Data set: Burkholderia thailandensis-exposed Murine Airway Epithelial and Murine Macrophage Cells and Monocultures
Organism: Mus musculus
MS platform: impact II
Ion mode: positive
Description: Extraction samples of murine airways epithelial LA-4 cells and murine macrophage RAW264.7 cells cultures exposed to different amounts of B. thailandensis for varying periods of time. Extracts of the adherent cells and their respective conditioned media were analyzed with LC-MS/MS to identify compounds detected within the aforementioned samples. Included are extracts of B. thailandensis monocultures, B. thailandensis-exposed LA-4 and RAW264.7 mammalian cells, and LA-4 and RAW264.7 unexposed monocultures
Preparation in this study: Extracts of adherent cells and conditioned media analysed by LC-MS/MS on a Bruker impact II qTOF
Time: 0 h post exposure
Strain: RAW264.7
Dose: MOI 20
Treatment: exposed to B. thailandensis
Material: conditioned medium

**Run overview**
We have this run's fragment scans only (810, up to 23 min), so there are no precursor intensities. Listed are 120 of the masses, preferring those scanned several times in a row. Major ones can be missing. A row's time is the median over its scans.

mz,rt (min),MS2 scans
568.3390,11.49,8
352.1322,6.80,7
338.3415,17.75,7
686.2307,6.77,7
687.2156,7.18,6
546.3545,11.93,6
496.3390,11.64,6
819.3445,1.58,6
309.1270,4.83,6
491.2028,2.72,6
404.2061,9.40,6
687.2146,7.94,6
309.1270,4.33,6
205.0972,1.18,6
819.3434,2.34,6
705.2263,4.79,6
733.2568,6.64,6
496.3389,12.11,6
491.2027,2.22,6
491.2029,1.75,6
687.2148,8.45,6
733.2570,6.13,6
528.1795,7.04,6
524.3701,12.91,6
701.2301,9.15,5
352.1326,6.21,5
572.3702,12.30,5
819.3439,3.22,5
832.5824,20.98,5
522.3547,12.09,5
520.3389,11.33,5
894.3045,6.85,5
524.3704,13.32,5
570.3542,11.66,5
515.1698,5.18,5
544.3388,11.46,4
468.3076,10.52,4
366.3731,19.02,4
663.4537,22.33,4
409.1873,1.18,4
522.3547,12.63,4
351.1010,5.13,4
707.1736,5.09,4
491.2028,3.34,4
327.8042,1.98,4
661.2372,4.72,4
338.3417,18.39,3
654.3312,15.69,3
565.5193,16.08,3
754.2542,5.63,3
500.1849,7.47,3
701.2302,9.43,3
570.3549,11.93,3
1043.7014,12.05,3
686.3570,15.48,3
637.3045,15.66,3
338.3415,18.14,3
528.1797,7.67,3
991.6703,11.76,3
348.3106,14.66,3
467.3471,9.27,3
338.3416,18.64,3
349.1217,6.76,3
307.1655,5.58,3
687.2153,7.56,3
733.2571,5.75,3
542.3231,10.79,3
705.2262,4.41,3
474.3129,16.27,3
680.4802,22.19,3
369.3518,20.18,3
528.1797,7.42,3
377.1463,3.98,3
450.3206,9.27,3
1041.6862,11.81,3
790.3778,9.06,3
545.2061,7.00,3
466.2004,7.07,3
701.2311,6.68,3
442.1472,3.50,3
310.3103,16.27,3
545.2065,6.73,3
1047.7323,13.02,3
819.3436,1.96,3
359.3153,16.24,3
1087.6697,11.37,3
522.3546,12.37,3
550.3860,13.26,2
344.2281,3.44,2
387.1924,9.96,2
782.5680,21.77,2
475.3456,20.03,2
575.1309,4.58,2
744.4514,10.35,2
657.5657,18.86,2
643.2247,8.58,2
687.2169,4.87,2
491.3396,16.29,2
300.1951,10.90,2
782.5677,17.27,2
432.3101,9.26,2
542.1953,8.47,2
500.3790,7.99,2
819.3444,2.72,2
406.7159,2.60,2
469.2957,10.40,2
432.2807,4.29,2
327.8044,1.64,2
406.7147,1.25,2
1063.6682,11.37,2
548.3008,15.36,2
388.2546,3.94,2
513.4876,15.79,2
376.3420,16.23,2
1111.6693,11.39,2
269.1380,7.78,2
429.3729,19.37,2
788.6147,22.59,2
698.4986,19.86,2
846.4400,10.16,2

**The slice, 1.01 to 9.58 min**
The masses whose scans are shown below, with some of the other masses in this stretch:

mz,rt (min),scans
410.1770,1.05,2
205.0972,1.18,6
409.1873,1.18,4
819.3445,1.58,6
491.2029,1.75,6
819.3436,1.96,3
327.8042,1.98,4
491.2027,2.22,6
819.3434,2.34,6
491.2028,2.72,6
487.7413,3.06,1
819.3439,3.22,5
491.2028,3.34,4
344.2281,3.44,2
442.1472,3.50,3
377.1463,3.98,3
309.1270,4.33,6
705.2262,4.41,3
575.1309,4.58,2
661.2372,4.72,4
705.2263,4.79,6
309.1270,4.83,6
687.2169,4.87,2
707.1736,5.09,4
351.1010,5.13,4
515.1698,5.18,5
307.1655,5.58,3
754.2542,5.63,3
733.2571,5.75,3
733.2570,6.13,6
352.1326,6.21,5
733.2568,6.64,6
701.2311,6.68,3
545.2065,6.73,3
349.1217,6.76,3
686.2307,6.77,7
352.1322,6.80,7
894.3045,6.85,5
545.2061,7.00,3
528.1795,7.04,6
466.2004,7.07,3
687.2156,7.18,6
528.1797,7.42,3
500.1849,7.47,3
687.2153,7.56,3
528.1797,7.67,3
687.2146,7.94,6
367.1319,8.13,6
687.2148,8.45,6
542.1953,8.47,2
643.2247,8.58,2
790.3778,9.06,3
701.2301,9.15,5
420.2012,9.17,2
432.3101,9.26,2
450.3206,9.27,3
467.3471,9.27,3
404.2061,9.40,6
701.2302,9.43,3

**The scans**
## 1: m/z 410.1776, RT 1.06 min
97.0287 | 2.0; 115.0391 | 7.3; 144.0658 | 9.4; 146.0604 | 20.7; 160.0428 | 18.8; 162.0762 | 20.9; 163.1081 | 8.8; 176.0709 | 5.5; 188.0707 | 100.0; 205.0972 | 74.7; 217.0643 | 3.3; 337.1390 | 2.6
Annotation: Low-mass fragments fit 144.0658 C6H10NO3+, 115.0391 C5H7O3+.

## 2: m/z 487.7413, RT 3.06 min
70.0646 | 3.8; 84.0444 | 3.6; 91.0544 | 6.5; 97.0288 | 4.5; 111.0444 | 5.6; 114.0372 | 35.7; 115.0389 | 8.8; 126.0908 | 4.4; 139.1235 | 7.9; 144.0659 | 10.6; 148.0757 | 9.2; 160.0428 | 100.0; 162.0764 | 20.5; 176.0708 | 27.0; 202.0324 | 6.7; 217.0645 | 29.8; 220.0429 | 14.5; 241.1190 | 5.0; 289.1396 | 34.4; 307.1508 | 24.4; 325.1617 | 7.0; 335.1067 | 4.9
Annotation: Low-mass fragments fit 144.0659 C6H10NO3+, 139.1235 C8H15N2+, 111.0444 C6H7O2+, 91.0544 C7H7+.

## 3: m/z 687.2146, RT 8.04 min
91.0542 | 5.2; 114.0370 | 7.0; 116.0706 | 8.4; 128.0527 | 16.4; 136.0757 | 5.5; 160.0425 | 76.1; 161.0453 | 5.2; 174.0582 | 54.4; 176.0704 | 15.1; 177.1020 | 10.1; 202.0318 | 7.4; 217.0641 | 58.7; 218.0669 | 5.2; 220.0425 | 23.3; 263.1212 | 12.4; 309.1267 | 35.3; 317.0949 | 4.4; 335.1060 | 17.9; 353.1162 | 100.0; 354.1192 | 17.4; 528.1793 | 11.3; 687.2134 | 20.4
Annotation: Tentatively CC1(C)SC(C(NC(=O)Cc2ccccc2)C(=O)N2C(C(NC(=O)Cc3ccccc3)C(=O)O)SC(C)(C)C2C(=O)O)NC1C(=O)O or a related isomer (C32H38N4O9S2, [M+H]+). Confidence 0.50.
Annotated peaks: 687.2134 C32H39N4O9S2+ (precursor) | 528.1793 C26H30N3O7S+ | 263.1212 C14H19N2OS+ | 220.0425 C11H10NO2S+ | 177.1020 C10H13N2O+ | 176.0704 C10H10NO2+ | 174.0582 C7H12NO2S+ | 160.0425 C6H10NO2S+ | 136.0757 C8H10NO+ | 128.0527 C6H10NS+ | 116.0706 C5H10NO2+ | 114.0370 C5H8NS+ | 91.0542 C7H7+

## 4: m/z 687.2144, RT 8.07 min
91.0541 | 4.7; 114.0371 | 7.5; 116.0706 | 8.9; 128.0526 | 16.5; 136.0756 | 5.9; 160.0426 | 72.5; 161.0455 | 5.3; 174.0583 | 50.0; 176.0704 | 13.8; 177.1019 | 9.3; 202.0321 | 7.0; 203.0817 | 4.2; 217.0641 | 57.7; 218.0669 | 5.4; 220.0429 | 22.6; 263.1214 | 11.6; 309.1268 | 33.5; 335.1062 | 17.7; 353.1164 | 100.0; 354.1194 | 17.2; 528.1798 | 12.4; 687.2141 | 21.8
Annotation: Tentatively CC1(C)SC(C(NC(=O)Cc2ccccc2)C(=O)N2C(C(NC(=O)Cc3ccccc3)C(=O)O)SC(C)(C)C2C(=O)O)NC1C(=O)O or a related isomer (C32H38N4O9S2, [M+H]+). Confidence 0.50.
Annotated peaks: 687.2141 C32H39N4O9S2+ (precursor) | 528.1798 C26H30N3O7S+ | 263.1214 C14H19N2OS+ | 220.0429 C11H10NO2S+ | 203.0817 C11H11N2O2+ | 177.1019 C10H13N2O+ | 176.0704 C10H10NO2+ | 174.0583 C7H12NO2S+ | 160.0426 C6H10NO2S+ | 136.0756 C8H10NO+ | 128.0526 C6H10NS+ | 116.0706 C5H10NO2+ | 114.0371 C5H8NS+ | 91.0541 C7H7+

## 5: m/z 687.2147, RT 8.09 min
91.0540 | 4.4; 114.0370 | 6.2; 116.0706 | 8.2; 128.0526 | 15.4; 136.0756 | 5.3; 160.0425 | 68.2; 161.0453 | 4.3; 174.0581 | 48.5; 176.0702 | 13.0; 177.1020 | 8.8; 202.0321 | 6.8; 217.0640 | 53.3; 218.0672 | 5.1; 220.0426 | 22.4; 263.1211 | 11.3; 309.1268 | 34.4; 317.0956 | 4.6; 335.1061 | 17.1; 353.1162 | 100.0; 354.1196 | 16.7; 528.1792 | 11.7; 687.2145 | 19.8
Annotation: Tentatively CC1(C)SC(C(NC(=O)Cc2ccccc2)C(=O)N2C(C(NC(=O)Cc3ccccc3)C(=O)O)SC(C)(C)C2C(=O)O)NC1C(=O)O or a related isomer (C32H38N4O9S2, [M+H]+). Confidence 0.50.
Annotated peaks: 687.2145 C32H39N4O9S2+ (precursor) | 528.1792 C26H30N3O7S+ | 263.1211 C14H19N2OS+ | 220.0426 C11H10NO2S+ | 177.1020 C10H13N2O+ | 176.0702 C10H10NO2+ | 174.0581 C7H12NO2S+ | 160.0425 C6H10NO2S+ | 136.0756 C8H10NO+ | 128.0526 C6H10NS+ | 116.0706 C5H10NO2+ | 114.0370 C5H8NS+ | 91.0540 C7H7+

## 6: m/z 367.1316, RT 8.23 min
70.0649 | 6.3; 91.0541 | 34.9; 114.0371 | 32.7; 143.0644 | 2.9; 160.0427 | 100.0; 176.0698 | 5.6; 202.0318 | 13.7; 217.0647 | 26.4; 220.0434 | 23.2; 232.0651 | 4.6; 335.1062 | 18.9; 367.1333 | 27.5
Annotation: Tentatively COC(=O)C(NC(=O)Cc1ccccc1)C1NC(C(=O)O)C(C)(C)S1 (C17H22N2O5S, [M+H]+). Confidence 0.68. Class: Carboxylic acids and derivatives.
Chance of each structure for C17H22N2O5S [M+H]+: 68% COC(=O)C(NC(=O)Cc1ccccc1)C1NC(C(=O)O)C(C)(C)S1 | 32% other
Annotated peaks: 367.1333 C17H23N2O5S+ (precursor) | 335.1062 C16H19N2O4S+ loss of CH4O | 220.0434 C11H10NO2S+ | 202.0318 C11H8NOS+ | 176.0698 C10H10NO2+ | 160.0427 C6H10NO2S+ | 114.0371 C5H8NS+ | 91.0541 C7H7+ | 70.0649 C4H8N+

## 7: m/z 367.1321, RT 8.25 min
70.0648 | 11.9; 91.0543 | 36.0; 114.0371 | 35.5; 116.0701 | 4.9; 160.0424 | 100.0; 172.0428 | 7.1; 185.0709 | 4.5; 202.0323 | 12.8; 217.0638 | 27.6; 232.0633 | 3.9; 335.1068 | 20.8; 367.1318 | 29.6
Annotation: Tentatively COC(=O)C(NC(=O)Cc1ccccc1)C1NC(C(=O)O)C(C)(C)S1 (C17H22N2O5S, [M+H]+). Confidence 0.67. Class: Carboxylic acids and derivatives.
Chance of each structure for C17H22N2O5S [M+H]+: 67% COC(=O)C(NC(=O)Cc1ccccc1)C1NC(C(=O)O)C(C)(C)S1 | 33% other
Annotated peaks: 367.1318 C17H23N2O5S+ (precursor) | 335.1068 C16H19N2O4S+ loss of CH4O | 202.0323 C11H8NOS+ | 185.0709 C11H9N2O+ | 172.0428 C7H10NO2S+ | 160.0424 C6H10NO2S+ | 116.0701 C5H10NO2+ | 114.0371 C5H8NS+ | 91.0543 C7H7+ | 70.0648 C4H8N+

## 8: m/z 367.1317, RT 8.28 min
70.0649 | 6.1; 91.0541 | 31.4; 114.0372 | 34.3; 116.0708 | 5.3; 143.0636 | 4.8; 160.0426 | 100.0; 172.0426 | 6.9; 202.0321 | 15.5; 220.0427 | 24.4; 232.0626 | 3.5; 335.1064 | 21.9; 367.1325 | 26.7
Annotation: Tentatively COC(=O)C(NC(=O)Cc1ccccc1)C1NC(C(=O)O)C(C)(C)S1 (C17H22N2O5S, [M+H]+). Confidence 0.68. Class: Carboxylic acids and derivatives.
Chance of each structure for C17H22N2O5S [M+H]+: 68% COC(=O)C(NC(=O)Cc1ccccc1)C1NC(C(=O)O)C(C)(C)S1 | 32% other
Annotated peaks: 367.1325 C17H23N2O5S+ (precursor) | 335.1064 C16H19N2O4S+ loss of CH4O | 220.0427 C11H10NO2S+ | 202.0321 C11H8NOS+ | 172.0426 C7H10NO2S+ | 160.0426 C6H10NO2S+ | 143.0636 C6H11N2S+ | 116.0708 C5H10NO2+ | 114.0372 C5H8NS+ | 91.0541 C7H7+ | 70.0649 C4H8N+

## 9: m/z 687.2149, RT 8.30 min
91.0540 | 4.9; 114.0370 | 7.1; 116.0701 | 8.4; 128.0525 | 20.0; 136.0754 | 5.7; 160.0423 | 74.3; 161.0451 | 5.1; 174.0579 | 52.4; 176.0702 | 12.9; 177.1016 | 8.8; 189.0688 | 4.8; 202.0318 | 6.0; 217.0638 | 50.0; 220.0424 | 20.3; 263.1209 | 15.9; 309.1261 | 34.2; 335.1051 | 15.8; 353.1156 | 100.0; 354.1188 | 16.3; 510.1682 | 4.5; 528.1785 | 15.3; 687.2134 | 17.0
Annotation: Tentatively CC1(C)SC(C(NC(=O)Cc2ccccc2)C(=O)N2C(C(NC(=O)Cc3ccccc3)C(=O)O)SC(C)(C)C2C(=O)O)NC1C(=O)O or a related isomer (C32H38N4O9S2, [M+H]+). Confidence 0.50.
Annotated peaks: 687.2134 C32H39N4O9S2+ (precursor) | 263.1209 C14H19N2OS+ | 220.0424 C11H10NO2S+ | 177.1016 C10H13N2O+ | 176.0702 C10H10NO2+ | 174.0579 C7H12NO2S+ | 160.0423 C6H10NO2S+ | 136.0754 C8H10NO+ | 128.0525 C6H10NS+ | 116.0701 C5H10NO2+ | 114.0370 C5H8NS+ | 91.0540 C7H7+

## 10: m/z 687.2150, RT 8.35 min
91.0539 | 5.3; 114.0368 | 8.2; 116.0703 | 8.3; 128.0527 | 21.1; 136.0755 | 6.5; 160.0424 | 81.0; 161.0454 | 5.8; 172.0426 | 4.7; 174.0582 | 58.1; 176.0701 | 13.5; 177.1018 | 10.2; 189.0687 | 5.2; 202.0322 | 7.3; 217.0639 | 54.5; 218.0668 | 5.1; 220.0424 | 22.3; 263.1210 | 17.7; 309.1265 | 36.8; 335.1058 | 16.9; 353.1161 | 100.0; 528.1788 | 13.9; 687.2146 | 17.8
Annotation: Tentatively CC1(C)SC(C(NC(=O)Cc2ccccc2)C(=O)N2C(C(NC(=O)Cc3ccccc3)C(=O)O)SC(C)(C)C2C(=O)O)NC1C(=O)O or a related isomer (C32H38N4O9S2, [M+H]+). Confidence 0.51.
Annotated peaks: 687.2146 C32H39N4O9S2+ (precursor) | 263.1210 C14H19N2OS+ | 220.0424 C11H10NO2S+ | 202.0322 C11H8NOS+ | 177.1018 C10H13N2O+ | 176.0701 C10H10NO2+ | 174.0582 C7H12NO2S+ | 172.0426 C7H10NO2S+ | 160.0424 C6H10NO2S+ | 136.0755 C8H10NO+ | 128.0527 C6H10NS+ | 116.0703 C5H10NO2+ | 114.0368 C5H8NS+ | 91.0539 C7H7+

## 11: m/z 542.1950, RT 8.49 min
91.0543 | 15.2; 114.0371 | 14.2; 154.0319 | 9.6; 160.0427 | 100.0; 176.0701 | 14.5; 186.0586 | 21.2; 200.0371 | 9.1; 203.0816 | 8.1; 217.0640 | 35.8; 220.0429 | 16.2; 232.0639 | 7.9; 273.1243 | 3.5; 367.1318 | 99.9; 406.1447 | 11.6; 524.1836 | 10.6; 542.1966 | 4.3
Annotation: Losses from the precursor: H2O to 524.1836. Low-mass fragments fit 91.0543 C7H7+. Ranked ion formulas (unconfirmed): C27H32N3O7S+ 0.45.

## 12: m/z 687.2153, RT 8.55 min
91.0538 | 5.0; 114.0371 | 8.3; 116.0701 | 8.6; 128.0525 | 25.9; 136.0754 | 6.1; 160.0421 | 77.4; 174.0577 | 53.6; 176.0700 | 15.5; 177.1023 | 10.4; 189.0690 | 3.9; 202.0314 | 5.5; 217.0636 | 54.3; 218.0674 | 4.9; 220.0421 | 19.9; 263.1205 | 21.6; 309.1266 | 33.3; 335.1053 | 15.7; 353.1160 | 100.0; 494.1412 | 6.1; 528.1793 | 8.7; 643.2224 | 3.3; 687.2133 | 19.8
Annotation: Tentatively CC1(C)SC(C(NC(=O)Cc2ccccc2)C(=O)N2C(C(NC(=O)Cc3ccccc3)C(=O)O)SC(C)(C)C2C(=O)O)NC1C(=O)O or a related isomer (C32H38N4O9S2, [M+H]+). Confidence 0.51.
Annotated peaks: 687.2133 C32H39N4O9S2+ (precursor) | 528.1793 C26H30N3O7S+ | 263.1205 C14H19N2OS+ | 220.0421 C11H10NO2S+ | 177.1023 C10H13N2O+ | 176.0700 C10H10NO2+ | 174.0577 C7H12NO2S+ | 160.0421 C6H10NO2S+ | 136.0754 C8H10NO+ | 128.0525 C6H10NS+ | 116.0701 C5H10NO2+ | 114.0371 C5H8NS+ | 91.0538 C7H7+

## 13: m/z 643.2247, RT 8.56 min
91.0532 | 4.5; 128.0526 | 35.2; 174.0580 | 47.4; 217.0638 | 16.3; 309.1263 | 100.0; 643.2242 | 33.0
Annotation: Best ion formula, uncertain: C31H39N4O7S2+. A better scan would help confirm this. Confidence 0.74.
Annotated peaks: 643.2242 C31H39N4O7S2+ (precursor) | 174.0580 C7H12NO2S+ | 128.0526 C6H10NS+ | 91.0532 C7H7+

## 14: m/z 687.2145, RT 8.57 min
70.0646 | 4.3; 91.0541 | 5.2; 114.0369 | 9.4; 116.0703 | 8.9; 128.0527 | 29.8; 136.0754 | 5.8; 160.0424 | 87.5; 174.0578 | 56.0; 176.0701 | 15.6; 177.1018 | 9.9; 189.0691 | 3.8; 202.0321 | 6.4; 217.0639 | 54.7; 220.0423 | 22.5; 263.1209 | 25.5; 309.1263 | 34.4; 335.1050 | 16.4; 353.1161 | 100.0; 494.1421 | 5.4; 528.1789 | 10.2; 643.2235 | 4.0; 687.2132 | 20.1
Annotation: Tentatively CC1(C)SC(C(NC(=O)Cc2ccccc2)C(=O)N2C(C(NC(=O)Cc3ccccc3)C(=O)O)SC(C)(C)C2C(=O)O)NC1C(=O)O or a related isomer (C32H38N4O9S2, [M+H]+). Confidence 0.51.
Annotated peaks: 687.2132 C32H39N4O9S2+ (precursor) | 263.1209 C14H19N2OS+ | 220.0423 C11H10NO2S+ | 177.1018 C10H13N2O+ | 176.0701 C10H10NO2+ | 174.0578 C7H12NO2S+ | 160.0424 C6H10NO2S+ | 136.0754 C8H10NO+ | 128.0527 C6H10NS+ | 116.0703 C5H10NO2+ | 114.0369 C5H8NS+ | 91.0541 C7H7+ | 70.0646 C4H8N+

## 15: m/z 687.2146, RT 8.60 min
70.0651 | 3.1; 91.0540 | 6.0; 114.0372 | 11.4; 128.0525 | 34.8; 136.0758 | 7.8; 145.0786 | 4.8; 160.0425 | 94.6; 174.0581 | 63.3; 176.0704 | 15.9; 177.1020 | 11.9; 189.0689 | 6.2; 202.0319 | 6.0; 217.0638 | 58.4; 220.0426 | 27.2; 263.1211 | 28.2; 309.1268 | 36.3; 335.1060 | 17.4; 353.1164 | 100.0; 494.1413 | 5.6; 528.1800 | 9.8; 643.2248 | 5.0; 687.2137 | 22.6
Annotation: Tentatively CC1(C)SC(C(NC(=O)Cc2ccccc2)C(=O)N2C(C(NC(=O)Cc3ccccc3)C(=O)O)SC(C)(C)C2C(=O)O)NC1C(=O)O or a related isomer (C32H38N4O9S2, [M+H]+). Confidence 0.51.
Annotated peaks: 687.2137 C32H39N4O9S2+ (precursor) | 643.2248 C31H39N4O7S2+ loss of CO2 | 263.1211 C14H19N2OS+ | 220.0426 C11H10NO2S+ | 177.1020 C10H13N2O+ | 176.0704 C10H10NO2+ | 174.0581 C7H12NO2S+ | 160.0425 C6H10NO2S+ | 145.0786 C6H13N2S+ | 136.0758 C8H10NO+ | 128.0525 C6H10NS+ | 114.0372 C5H8NS+ | 91.0540 C7H7+

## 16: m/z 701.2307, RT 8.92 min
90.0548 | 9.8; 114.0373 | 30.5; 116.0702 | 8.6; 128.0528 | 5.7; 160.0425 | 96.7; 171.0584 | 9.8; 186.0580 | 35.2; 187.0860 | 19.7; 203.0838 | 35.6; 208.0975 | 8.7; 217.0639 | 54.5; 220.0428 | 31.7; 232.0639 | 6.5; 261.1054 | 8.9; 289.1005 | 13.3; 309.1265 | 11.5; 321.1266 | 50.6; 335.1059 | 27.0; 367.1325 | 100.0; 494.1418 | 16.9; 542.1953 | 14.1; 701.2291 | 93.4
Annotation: Best ion formula, uncertain: C33H41N4O9S2+. Confidence 0.57.
Annotated peaks: 701.2291 C33H41N4O9S2+ (precursor) | 542.1953 C27H32N3O7S+ | 261.1054 C14H17N2OS+ | 232.0639 C9H14NO4S+ | 220.0428 C11H10NO2S+ | 208.0975 C11H14NO3+ | 203.0838 C8H15N2O2S+ | 187.0860 C11H11N2O+ | 186.0580 C8H12NO2S+ | 171.0584 C7H11N2OS+ | 160.0425 C6H10NO2S+ | 128.0528 C6H10NS+ | 116.0702 C5H10NO2+ | 114.0373 C5H8NS+ | 90.0548 C3H8NO2+

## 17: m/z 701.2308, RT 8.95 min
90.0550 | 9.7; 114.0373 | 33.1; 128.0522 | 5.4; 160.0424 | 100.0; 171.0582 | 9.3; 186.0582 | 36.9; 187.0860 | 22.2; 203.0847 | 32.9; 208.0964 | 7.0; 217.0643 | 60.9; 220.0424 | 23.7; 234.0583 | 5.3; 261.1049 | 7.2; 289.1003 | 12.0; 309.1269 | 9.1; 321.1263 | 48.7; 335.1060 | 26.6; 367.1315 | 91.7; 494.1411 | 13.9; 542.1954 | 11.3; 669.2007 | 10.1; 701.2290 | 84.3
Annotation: Best ion formula, uncertain: C33H41N4O9S2+. Confidence 0.57.
Annotated peaks: 701.2290 C33H41N4O9S2+ (precursor) | 669.2007 C32H37N4O8S2+ loss of CH4O | 542.1954 C27H32N3O7S+ | 234.0583 C12H12NO2S+ | 220.0424 C11H10NO2S+ | 208.0964 C11H14NO3+ | 187.0860 C11H11N2O+ | 186.0582 C8H12NO2S+ | 171.0582 C7H11N2OS+ | 160.0424 C6H10NO2S+ | 128.0522 C6H10NS+ | 114.0373 C5H8NS+ | 90.0550 C3H8NO2+

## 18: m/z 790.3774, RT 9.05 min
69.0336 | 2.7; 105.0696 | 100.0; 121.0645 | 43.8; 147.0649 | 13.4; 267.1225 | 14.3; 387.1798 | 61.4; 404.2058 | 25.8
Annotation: Best ion formula, uncertain: C44H56NO12+. Another ion of the same compound would help confirm this. Confidence 0.64.
Annotated peaks: 404.2058 C22H30NO6+ | 387.1798 C22H27O6+ | 267.1225 C14H19O5+ | 147.0649 C6H11O4+ | 121.0645 C8H9O+ | 105.0696 C8H9+

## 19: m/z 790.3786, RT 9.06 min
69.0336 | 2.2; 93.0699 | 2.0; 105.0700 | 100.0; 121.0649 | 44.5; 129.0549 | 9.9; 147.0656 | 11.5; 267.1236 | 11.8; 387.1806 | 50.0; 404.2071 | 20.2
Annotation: Tentatively Cc1ccc(C2OC3COC(c4ccc(C)cc4)OC3C(C(O)CO)O2)cc1 (C22H26O6, [2M+NH4]+). Another ion of the same compound would help confirm this. Confidence 0.58.
Annotated peaks: 404.2071 C22H30NO6+ | 387.1806 C22H27O6+ | 147.0656 C6H11O4+ | 129.0549 C6H9O3+ | 121.0649 C8H9O+ | 105.0700 C8H9+

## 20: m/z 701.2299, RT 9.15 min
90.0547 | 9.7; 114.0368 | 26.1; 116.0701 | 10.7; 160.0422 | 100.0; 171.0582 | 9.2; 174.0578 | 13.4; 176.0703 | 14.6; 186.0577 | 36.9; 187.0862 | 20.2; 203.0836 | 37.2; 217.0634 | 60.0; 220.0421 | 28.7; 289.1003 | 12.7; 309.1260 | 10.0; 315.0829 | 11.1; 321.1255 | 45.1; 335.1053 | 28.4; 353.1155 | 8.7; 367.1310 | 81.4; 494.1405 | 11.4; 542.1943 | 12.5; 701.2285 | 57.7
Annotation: Best ion formula, uncertain: C33H41N4O9S2+. Confidence 0.57.
Annotated peaks: 701.2285 C33H41N4O9S2+ (precursor) | 220.0421 C11H10NO2S+ | 187.0862 C11H11N2O+ | 186.0577 C8H12NO2S+ | 176.0703 C10H10NO2+ | 174.0578 C7H12NO2S+ | 171.0582 C7H11N2OS+ | 160.0422 C6H10NO2S+ | 116.0701 C5H10NO2+ | 114.0368 C5H8NS+ | 90.0547 C3H8NO2+

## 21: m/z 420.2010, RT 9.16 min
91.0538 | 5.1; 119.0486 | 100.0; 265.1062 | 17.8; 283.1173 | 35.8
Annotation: C22H30NO7+; most likely C22H26O7 as [M+NH4]+. No structure assigned. Confidence 0.90.
Annotated peaks: 283.1173 C14H19O6+ | 265.1062 C14H17O5+ | 119.0486 C8H7O+ | 91.0538 C7H7+

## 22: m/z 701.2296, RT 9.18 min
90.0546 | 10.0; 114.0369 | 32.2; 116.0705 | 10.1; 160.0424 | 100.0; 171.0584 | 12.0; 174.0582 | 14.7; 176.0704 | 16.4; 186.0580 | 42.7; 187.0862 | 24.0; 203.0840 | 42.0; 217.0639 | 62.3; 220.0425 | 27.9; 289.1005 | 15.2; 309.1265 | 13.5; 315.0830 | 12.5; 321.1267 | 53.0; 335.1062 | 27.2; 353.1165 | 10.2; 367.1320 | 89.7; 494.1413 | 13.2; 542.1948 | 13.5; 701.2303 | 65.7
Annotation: Best ion formula, uncertain: C33H41N4O9S2+. Confidence 0.57.
Annotated peaks: 701.2303 C33H41N4O9S2+ (precursor) | 220.0425 C11H10NO2S+ | 203.0840 C8H15N2O2S+ | 187.0862 C11H11N2O+ | 186.0580 C8H12NO2S+ | 176.0704 C10H10NO2+ | 174.0582 C7H12NO2S+ | 171.0584 C7H11N2OS+ | 160.0424 C6H10NO2S+ | 116.0705 C5H10NO2+ | 114.0369 C5H8NS+ | 90.0546 C3H8NO2+

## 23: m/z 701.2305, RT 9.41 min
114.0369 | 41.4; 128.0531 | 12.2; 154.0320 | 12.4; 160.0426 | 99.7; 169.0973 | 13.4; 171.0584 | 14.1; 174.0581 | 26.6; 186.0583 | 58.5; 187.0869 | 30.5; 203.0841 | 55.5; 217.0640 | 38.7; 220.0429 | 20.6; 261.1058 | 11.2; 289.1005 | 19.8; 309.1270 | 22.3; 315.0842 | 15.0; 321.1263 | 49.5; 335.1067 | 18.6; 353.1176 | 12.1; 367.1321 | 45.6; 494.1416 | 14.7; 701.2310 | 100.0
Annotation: Not annotated.

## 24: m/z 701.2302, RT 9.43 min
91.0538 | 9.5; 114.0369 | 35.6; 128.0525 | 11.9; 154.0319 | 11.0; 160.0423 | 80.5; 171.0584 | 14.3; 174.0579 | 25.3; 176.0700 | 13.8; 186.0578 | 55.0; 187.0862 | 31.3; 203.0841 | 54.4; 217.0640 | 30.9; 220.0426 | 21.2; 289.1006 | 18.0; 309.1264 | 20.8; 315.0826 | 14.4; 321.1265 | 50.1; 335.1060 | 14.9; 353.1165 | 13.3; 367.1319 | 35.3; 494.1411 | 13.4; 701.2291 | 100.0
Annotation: Low-mass fragments fit 91.0538 C7H7+.

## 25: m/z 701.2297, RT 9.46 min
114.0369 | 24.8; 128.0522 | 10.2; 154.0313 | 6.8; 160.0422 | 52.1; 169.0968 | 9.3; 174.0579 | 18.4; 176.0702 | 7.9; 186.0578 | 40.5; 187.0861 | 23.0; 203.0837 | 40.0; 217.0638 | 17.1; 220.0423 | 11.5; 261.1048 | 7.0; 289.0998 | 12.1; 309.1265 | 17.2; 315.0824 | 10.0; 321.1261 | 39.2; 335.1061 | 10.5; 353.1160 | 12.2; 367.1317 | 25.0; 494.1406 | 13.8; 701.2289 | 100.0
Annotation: Low-mass fragments fit 169.0968 C8H13N2O2+.

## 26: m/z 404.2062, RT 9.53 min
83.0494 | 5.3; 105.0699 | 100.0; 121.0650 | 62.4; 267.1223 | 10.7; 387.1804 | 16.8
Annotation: C22H30NO6+; most likely C22H26O6 as [M+NH4]+. No structure assigned. Confidence 0.88.
Chance of each structure for C22H26O6 [M+NH4]+: 14% Cc1ccc(C2OC3COC(c4ccc(C)cc4)OC3C(C(O)CO)O2)cc1 | 86% other
Annotated peaks: 387.1804 C22H27O6+ loss of NH3 | 267.1223 C14H19O5+ | 121.0650 C8H9O+ | 105.0699 C8H9+ | 83.0494 C5H7O+

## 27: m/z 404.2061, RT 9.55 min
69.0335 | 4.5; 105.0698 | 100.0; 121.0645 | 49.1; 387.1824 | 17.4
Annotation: C22H30NO6+; most likely C22H26O6 as [M+NH4]+. No structure assigned. Confidence 0.88.
Chance of each structure for C22H26O6 [M+NH4]+: 14% Cc1ccc(C2OC3COC(c4ccc(C)cc4)OC3C(C(O)CO)O2)cc1 | 86% other
Annotated peaks: 121.0645 C8H9O+ | 105.0698 C8H9+ | 69.0335 C4H5O+

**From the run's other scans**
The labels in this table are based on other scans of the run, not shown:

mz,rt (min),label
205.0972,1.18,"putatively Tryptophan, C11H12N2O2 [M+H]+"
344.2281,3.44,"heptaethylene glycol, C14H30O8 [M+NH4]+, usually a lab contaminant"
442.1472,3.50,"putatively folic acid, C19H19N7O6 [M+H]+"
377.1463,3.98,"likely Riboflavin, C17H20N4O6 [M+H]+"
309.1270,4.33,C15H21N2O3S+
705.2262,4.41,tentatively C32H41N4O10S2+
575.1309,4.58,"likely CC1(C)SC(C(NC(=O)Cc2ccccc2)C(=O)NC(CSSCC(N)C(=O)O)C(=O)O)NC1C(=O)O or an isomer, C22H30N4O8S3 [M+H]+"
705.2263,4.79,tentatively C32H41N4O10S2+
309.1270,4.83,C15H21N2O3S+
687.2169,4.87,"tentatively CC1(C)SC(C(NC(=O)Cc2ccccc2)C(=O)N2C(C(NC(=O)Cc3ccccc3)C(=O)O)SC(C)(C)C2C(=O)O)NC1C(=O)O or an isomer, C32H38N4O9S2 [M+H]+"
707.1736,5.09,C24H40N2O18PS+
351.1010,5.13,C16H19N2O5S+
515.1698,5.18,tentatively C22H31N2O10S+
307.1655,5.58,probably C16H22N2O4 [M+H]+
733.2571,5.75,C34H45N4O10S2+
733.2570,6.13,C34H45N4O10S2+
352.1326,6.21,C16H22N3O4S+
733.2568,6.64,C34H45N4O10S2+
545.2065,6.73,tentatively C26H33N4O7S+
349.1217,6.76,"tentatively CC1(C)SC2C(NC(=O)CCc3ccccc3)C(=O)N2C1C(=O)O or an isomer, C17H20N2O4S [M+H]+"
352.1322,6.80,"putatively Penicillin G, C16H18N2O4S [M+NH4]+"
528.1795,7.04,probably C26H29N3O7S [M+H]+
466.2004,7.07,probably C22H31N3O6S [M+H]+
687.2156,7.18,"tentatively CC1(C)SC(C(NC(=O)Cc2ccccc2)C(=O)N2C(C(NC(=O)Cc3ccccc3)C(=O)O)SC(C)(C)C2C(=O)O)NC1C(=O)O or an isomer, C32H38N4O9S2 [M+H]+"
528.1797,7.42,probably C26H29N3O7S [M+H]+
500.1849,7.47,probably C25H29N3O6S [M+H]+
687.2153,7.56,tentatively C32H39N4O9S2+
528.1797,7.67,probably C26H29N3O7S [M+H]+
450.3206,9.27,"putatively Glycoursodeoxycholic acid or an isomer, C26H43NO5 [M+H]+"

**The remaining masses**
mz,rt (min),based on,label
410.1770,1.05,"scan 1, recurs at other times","not assigned (perhaps background, or a peak's tail)"
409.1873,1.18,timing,probably [2M+H]+ of the molecule that gives 205.0972 (putatively Tryptophan)
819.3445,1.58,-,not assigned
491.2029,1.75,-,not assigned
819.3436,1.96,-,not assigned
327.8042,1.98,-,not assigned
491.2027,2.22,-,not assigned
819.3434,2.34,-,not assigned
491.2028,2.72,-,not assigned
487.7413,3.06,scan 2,not assigned
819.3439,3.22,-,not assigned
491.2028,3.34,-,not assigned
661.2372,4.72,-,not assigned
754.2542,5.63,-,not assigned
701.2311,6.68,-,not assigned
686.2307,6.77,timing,probably [2M+NH4]+ of the molecule that gives 352.1322 (putatively Penicillin G)
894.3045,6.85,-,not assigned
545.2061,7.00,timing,probably [M+NH4]+ of the molecule that gives 528.1795 (C26H29N3O7S)
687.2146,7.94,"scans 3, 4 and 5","tentatively CC1(C)SC(C(NC(=O)Cc2ccccc2)C(=O)N2C(C(NC(=O)Cc3ccccc3)C(=O)O)SC(C)(C)C2C(=O)O)NC1C(=O)O or an isomer, C32H38N4O9S2 [M+H]+"
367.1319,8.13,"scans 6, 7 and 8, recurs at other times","tentatively COC(=O)C(NC(=O)Cc1ccccc1)C1NC(C(=O)O)C(C)(C)S1, C17H22N2O5S [M+H]+ (perhaps background, or a peak's tail)"
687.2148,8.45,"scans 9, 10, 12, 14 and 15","tentatively CC1(C)SC(C(NC(=O)Cc2ccccc2)C(=O)N2C(C(NC(=O)Cc3ccccc3)C(=O)O)SC(C)(C)C2C(=O)O)NC1C(=O)O or an isomer, C32H38N4O9S2 [M+H]+"
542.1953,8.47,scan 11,not assigned
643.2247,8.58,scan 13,tentatively C31H39N4O7S2+
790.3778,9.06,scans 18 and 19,"tentatively Cc1ccc(C2OC3COC(c4ccc(C)cc4)OC3C(C(O)CO)O2)cc1, C22H26O6 [2M+NH4]+"
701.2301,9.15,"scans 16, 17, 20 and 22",tentatively C33H41N4O9S2+
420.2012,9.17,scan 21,probably C22H26O7 [M+NH4]+
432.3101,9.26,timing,probably [M+H-H2O]+ of the molecule that gives 450.3206 (putatively Glycoursodeoxycholic acid or an isomer)
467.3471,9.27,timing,probably [M+NH4]+ of the molecule that gives 450.3206 (putatively Glycoursodeoxycholic acid or an isomer)
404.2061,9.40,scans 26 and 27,probably C22H26O6 [M+NH4]+
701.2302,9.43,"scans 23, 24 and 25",not assigned

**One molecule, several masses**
- At 1.18 min, 2 masses probably come from one molecule, putatively Tryptophan (C11H12N2O2): 205.0972 [M+H]+ and 409.1873 [2M+H]+.
- At 6.80 min, 2 masses probably come from one molecule, putatively Penicillin G (C16H18N2O4S): 352.1322 [M+NH4]+ and 686.2307 [2M+NH4]+.
- At 7.04 min, 2 masses probably come from one molecule, C26H29N3O7S: 528.1795 [M+H]+ and 545.2061 [M+NH4]+.
- At 9.27 min, 3 masses probably come from one molecule, putatively Glycoursodeoxycholic acid or an isomer (C26H43NO5): 450.3206 [M+H]+, 467.3471 [M+NH4]+ and 432.3101 [M+H-H2O]+.